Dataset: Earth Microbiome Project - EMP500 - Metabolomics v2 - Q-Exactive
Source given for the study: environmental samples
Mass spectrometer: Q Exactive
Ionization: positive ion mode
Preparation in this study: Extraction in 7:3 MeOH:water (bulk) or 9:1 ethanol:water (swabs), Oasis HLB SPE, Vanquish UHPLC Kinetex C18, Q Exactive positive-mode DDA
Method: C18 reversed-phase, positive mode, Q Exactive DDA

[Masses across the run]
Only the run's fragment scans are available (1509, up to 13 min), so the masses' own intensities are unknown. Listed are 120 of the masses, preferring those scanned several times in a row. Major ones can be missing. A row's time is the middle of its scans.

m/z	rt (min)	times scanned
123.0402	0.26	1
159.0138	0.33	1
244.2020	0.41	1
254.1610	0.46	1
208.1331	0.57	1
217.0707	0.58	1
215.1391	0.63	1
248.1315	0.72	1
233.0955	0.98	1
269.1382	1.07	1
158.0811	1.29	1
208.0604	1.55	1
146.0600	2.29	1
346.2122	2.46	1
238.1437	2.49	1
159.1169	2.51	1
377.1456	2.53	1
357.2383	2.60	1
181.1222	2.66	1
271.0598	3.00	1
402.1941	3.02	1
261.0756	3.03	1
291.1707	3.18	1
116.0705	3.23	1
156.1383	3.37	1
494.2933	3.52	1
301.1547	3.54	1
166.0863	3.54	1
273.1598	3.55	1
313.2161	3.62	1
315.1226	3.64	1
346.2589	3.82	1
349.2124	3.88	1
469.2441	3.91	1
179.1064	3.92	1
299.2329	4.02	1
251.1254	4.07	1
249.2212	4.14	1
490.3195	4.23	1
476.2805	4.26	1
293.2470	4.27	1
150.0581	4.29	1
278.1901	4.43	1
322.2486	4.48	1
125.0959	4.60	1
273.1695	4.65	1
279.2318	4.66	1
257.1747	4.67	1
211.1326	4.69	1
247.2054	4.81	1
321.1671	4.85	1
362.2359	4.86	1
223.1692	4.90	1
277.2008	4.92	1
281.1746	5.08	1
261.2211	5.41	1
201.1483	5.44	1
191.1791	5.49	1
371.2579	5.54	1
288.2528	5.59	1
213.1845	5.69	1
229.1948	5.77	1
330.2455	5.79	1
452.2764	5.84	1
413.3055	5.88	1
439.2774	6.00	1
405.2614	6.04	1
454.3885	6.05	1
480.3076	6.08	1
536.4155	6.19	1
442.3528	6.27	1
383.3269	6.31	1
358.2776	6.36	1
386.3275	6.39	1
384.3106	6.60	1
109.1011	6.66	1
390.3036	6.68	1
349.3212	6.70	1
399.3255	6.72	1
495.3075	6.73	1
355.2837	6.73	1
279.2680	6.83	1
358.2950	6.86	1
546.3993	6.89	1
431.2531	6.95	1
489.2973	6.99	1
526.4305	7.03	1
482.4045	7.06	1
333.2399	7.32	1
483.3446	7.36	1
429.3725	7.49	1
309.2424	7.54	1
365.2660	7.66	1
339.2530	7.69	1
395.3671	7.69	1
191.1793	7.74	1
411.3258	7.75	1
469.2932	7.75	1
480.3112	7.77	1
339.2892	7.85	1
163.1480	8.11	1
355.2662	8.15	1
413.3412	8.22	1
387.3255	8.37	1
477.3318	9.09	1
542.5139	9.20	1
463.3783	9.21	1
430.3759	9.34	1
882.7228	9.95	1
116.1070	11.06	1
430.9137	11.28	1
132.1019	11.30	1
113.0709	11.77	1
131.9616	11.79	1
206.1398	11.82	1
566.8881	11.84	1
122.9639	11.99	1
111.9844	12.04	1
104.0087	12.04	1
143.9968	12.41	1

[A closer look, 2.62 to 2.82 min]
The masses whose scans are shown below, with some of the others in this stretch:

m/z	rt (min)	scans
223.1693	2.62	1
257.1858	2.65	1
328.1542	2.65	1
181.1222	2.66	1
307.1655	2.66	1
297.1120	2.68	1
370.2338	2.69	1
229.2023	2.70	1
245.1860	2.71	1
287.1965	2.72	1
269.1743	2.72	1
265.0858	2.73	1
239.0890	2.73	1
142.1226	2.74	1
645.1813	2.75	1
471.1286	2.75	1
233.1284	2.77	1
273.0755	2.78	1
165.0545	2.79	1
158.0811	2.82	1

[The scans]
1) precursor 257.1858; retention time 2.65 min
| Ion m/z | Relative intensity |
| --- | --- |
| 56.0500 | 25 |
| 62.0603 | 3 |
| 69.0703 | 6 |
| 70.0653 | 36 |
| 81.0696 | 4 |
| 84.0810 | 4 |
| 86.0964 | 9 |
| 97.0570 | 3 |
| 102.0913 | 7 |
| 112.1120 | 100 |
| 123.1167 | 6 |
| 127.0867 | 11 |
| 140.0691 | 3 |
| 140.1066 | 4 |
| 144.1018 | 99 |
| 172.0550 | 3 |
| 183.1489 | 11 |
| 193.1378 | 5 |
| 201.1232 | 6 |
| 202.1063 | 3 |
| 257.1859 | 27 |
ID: The ion is C13H25N2O3+. Class: Carboxylic acids and derivatives.
Annotated peaks:
- m/z 56.0500 C3H6N+
- m/z 69.0703 C5H9+
- m/z 70.0653 C4H8N+
- m/z 86.0964 C5H12N+
- m/z 102.0913 C5H12NO+
- m/z 112.1120 C7H14N+
- m/z 123.1167 C9H15+
- m/z 127.0867 C6H11N2O+
- m/z 144.1018 C7H14NO2+
- m/z 183.1489 C10H19N2O+ loss of C3H6O2
- m/z 201.1232 C9H17N2O3+ loss of C4H8
- m/z 257.1859 precursor

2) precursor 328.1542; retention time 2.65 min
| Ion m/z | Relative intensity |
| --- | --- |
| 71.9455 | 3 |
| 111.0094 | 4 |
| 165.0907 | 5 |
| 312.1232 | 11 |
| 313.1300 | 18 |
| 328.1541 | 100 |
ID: The ion is C19H22NO4+.
Annotated peaks:
- m/z 165.0907 C10H13O2+
- m/z 312.1232 C18H18NO4+ loss of CH4
- m/z 313.1300 C18H19NO4+•
- m/z 328.1541 precursor

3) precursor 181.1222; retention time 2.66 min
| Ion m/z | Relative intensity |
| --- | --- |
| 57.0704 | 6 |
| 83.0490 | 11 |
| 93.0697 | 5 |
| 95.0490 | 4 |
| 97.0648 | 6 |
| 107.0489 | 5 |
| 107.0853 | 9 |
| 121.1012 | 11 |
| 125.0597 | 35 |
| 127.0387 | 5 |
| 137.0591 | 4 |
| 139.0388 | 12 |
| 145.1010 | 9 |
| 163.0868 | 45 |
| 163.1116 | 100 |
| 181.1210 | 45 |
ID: The ion is C11H17O2+. Possibly formed in the source.
Annotated peaks:
- m/z 57.0704 C4H9+
- m/z 83.0490 C5H7O+ loss of C6H10O
- m/z 93.0697 C7H9+ loss of C4H8O2
- m/z 95.0490 C6H7O+ loss of C5H10O
- m/z 97.0648 C6H9O+ loss of C5H8O
- m/z 107.0489 C7H7O+ loss of C4H10O
- m/z 107.0853 C8H11+ loss of C3H6O2
- m/z 125.0597 C7H9O2+ loss of C4H8
- m/z 137.0591 C8H9O2+ loss of C3H8
- m/z 145.1010 C11H13+ loss of 2 H2O
- m/z 163.1116 C11H15O+ loss of H2O
- m/z 181.1210 precursor

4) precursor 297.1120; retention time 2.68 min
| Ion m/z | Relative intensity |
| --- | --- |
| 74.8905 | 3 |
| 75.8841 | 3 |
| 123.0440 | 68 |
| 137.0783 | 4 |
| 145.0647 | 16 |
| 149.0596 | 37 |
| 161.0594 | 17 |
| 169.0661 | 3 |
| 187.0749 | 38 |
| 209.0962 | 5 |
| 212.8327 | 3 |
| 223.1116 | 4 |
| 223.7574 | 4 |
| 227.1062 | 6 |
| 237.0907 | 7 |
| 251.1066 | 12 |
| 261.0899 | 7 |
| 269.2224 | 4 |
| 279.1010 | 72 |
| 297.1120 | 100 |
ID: The ion is C18H17O4+.
Annotated peaks:
- m/z 123.0440 C7H7O2+
- m/z 145.0647 C10H9O+
- m/z 149.0596 C9H9O2+
- m/z 161.0594 C10H9O2+
- m/z 187.0749 C12H11O2+
- m/z 209.0962 C15H13O+ loss of C3H4O3
- m/z 223.1116 C16H15O+ loss of C2H2O3
- m/z 227.1062 C15H15O2+ loss of C3H2O2
- m/z 237.0907 C16H13O2+ loss of C2H4O2
- m/z 251.1066 C17H15O2+ loss of CH2O2
- m/z 261.0899 C18H13O2+ loss of 2 H2O
- m/z 279.1010 C18H15O3+ loss of H2O
- m/z 297.1120 precursor

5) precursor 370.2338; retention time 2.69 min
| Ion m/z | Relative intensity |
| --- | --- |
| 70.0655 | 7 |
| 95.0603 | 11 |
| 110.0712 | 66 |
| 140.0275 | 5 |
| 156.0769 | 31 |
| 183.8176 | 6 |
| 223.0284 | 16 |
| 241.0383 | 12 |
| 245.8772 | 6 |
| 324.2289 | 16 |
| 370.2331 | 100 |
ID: Tentative composition C18H32N3O5+.
Annotated peaks:
- m/z 70.0655 C4H8N+
- m/z 95.0603 C5H7N2+
- m/z 110.0712 C5H8N3+
- m/z 156.0769 C6H10N3O2+
- m/z 324.2289 C17H30N3O3+ loss of CH2O2
- m/z 370.2331 precursor

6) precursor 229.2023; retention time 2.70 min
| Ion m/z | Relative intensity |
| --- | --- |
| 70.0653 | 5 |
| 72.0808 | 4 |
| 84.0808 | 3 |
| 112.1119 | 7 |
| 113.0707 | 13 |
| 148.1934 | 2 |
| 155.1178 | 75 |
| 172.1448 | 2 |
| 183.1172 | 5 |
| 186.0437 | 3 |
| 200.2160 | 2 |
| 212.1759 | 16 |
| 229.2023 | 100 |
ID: C11H25N4O+; most likely C11H24N4O as [M+H]+. No structure assigned.
Candidates for C11H24N4O [M+H]+, with the chance of each:
- NCCCNCCCCN1CCCNC1=O (in silico) (0.15)
- N-(3-aminopropyl)-N'-(3-isocyanatopropyl)butane-1,4-diamine, NCCCNCCCCNCCCN=C=O (0.03)
- not listed (0.82)
Annotated peaks:
- m/z 70.0653 C4H8N+
- m/z 72.0808 C4H10N+
- m/z 84.0808 C5H10N+
- m/z 112.1119 C7H14N+
- m/z 113.0707 C5H9N2O+
- m/z 155.1178 C8H15N2O+ loss of C3H10N2
- m/z 212.1759 C11H22N3O+ loss of NH3
- m/z 229.2023 precursor

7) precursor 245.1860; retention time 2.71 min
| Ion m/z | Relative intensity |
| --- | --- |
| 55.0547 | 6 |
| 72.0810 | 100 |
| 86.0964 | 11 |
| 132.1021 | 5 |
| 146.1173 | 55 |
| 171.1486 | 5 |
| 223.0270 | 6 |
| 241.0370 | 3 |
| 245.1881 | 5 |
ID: C12H25N2O3+; most likely C12H24N2O3 as [M+H]+. No structure assigned. Class: Carboxylic acids and derivatives.
Annotated peaks:
- m/z 55.0547 C4H7+
- m/z 72.0810 C4H10N+
- m/z 86.0964 C5H12N+
- m/z 132.1021 C6H14NO2+
- m/z 146.1173 C7H16NO2+ loss of C5H9NO
- m/z 171.1486 C9H19N2O+ loss of C3H6O2
- m/z 245.1881 precursor

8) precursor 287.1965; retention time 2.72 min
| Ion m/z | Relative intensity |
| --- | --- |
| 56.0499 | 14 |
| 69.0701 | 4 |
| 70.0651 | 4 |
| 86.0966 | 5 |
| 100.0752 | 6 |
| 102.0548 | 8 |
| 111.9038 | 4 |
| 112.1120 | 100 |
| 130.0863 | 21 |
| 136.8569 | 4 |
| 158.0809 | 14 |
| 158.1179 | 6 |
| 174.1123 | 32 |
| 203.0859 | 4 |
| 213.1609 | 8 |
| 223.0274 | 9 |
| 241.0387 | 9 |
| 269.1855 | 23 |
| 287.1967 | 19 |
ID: C14H27N2O4+; most likely C14H26N2O4 as [M+H]+. No structure assigned. Class: Carboxylic acids and derivatives.
Annotated peaks:
- m/z 56.0499 C3H6N+
- m/z 70.0651 C4H8N+
- m/z 86.0966 C5H12N+
- m/z 100.0752 C5H10NO+
- m/z 102.0548 C4H8NO2+
- m/z 112.1120 C7H14N+
- m/z 130.0863 C6H12NO2+
- m/z 158.0809 C7H12NO3+
- m/z 158.1179 C8H16NO2+
- m/z 174.1123 C8H16NO3+
- m/z 269.1855 C14H25N2O3+ loss of H2O
- m/z 287.1967 precursor

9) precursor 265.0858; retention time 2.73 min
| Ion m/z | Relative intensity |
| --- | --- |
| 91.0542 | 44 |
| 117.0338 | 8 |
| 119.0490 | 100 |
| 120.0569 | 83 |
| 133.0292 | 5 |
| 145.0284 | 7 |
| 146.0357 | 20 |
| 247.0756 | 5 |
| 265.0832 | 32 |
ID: The ion is C17H13O3+.
Annotated peaks:
- m/z 91.0542 C7H7+
- m/z 117.0338 C8H5O+
- m/z 119.0490 C8H7O+
- m/z 120.0569 C8H8O+•
- m/z 133.0292 C8H5O2+
- m/z 145.0284 C9H5O2+
- m/z 146.0357 C9H6O2+•
- m/z 247.0756 C17H11O2+ loss of H2O
- m/z 265.0832 precursor

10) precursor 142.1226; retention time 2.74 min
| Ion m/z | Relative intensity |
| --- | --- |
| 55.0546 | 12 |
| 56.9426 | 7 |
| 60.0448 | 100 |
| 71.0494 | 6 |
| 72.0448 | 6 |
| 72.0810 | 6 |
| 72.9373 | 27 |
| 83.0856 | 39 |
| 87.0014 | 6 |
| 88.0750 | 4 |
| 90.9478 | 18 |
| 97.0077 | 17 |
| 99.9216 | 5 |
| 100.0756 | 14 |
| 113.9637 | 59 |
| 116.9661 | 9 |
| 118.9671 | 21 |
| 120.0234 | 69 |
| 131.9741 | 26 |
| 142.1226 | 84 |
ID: C8H16NO+; most likely C8H15NO as [M+H]+. No structure assigned.

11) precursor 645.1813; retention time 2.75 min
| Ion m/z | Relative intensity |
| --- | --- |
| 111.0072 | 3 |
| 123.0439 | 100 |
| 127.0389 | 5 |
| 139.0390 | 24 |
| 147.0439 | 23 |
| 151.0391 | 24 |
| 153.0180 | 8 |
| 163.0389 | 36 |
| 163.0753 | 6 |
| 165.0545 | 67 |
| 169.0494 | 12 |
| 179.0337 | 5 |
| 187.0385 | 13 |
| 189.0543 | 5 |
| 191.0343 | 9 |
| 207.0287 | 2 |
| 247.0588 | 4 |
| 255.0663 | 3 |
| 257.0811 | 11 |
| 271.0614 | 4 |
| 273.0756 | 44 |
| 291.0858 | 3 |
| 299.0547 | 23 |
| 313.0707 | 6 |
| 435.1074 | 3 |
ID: Tentative composition C31H33O15+.
Annotated peaks:
- m/z 123.0439 C7H7O2+
- m/z 127.0389 C6H7O3+
- m/z 139.0390 C7H7O3+
- m/z 147.0439 C9H7O2+
- m/z 151.0391 C8H7O3+
- m/z 153.0180 C7H5O4+
- m/z 163.0389 C9H7O3+
- m/z 163.0753 C10H11O2+
- m/z 165.0545 C9H9O3+
- m/z 169.0494 C8H9O4+
- m/z 179.0337 C9H7O4+
- m/z 187.0385 C11H7O3+
- m/z 189.0543 C11H9O3+
- m/z 191.0343 C10H7O4+
- m/z 257.0811 C15H13O4+
- m/z 273.0756 C15H13O5+
- m/z 299.0547 C16H11O6+
- m/z 313.0707 C17H13O6+

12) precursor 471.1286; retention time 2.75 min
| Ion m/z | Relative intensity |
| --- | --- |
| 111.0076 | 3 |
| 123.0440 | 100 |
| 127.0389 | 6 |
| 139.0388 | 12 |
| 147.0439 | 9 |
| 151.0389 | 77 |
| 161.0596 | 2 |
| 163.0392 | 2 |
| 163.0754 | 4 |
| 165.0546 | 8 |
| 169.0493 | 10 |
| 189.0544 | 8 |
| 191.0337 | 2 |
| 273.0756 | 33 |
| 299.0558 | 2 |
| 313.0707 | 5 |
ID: Tentative composition C24H23O10+.
Annotated peaks:
- m/z 123.0440 C7H7O2+
- m/z 127.0389 C6H7O3+
- m/z 139.0388 C7H7O3+
- m/z 147.0439 C9H7O2+
- m/z 151.0389 C8H7O3+
- m/z 163.0754 C10H11O2+
- m/z 165.0546 C9H9O3+
- m/z 169.0493 C8H9O4+
- m/z 189.0544 C11H9O3+
- m/z 273.0756 C15H13O5+
- m/z 313.0707 C17H13O6+

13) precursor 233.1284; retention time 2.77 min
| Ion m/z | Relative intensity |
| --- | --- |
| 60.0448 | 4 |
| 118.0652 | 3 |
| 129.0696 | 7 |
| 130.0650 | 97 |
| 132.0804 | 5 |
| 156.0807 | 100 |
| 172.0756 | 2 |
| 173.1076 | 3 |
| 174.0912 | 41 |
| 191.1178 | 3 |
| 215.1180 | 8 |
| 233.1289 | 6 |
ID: [M+H]+ of C13H16N2O2; best candidate, uncertain: N-acetyl-l-tryptophanol, CC(=O)NC(CO)Cc1c[nH]c2ccccc12. Class: Indoles and derivatives.
Candidates for C13H16N2O2 [M+H]+, with the chance of each:
- N-acetyl-l-tryptophanol, CC(=O)NC(CO)Cc1c[nH]c2ccccc12 (0.62)
- not listed (0.38)
Annotated peaks:
- m/z 129.0696 C10H9+
- m/z 130.0650 C9H8N+
- m/z 132.0804 C9H10N+
- m/z 156.0807 C11H10N+ loss of C2H7NO2
- m/z 174.0912 C11H12NO+ loss of C2H5NO
- m/z 215.1180 C13H15N2O+ loss of H2O
- m/z 233.1289 precursor

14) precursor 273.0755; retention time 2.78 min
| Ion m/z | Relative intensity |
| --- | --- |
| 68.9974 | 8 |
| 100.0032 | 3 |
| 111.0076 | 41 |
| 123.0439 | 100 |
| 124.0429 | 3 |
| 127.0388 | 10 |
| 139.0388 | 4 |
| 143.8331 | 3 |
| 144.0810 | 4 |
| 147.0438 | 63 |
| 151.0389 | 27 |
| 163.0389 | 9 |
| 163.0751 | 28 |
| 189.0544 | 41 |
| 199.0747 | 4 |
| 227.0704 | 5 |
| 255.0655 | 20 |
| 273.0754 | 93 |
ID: The ion is C15H13O5+.
Annotated peaks:
- m/z 68.9974 C3HO2+
- m/z 111.0076 C5H3O3+
- m/z 123.0439 C7H7O2+
- m/z 127.0388 C6H7O3+
- m/z 147.0438 C9H7O2+
- m/z 151.0389 C8H7O3+
- m/z 163.0389 C9H7O3+
- m/z 189.0544 C11H9O3+ loss of C4H4O2
- m/z 199.0747 C13H11O2+ loss of C2H2O3
- m/z 227.0704 C14H11O3+ loss of CH2O2
- m/z 255.0655 C15H11O4+ loss of H2O
- m/z 273.0754 precursor

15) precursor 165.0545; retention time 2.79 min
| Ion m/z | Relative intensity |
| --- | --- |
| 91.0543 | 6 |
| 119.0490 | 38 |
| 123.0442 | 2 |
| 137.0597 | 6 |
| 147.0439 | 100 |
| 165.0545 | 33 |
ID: The ion is C9H9O3+.
Annotated peaks:
- m/z 91.0543 C7H7+ loss of C2H2O3
- m/z 119.0490 C8H7O+ loss of CH2O2
- m/z 137.0597 C8H9O2+ loss of CO
- m/z 147.0439 C9H7O2+ loss of H2O
- m/z 165.0545 precursor

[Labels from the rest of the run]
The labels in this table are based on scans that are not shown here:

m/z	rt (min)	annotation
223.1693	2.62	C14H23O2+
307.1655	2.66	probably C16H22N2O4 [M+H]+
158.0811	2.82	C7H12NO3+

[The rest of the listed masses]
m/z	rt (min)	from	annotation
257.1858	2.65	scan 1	C13H25N2O3+
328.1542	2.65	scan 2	C19H22NO4+
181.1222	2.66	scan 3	C11H17O2+
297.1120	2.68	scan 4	C18H17O4+
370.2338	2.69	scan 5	tentatively C18H32N3O5+
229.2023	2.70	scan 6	probably C11H24N4O [M+H]+
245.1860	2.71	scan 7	probably C12H24N2O3 [M+H]+
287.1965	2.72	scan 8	probably C14H26N2O4 [M+H]+
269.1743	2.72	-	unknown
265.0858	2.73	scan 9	C17H13O3+
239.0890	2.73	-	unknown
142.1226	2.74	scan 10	probably C8H15NO [M+H]+
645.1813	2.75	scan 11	tentatively C31H33O15+
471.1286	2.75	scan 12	tentatively C24H23O10+
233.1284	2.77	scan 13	tentatively N-acetyl-l-tryptophanol, C13H16N2O2 [M+H]+
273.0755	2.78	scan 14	C15H13O5+
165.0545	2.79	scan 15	C9H9O3+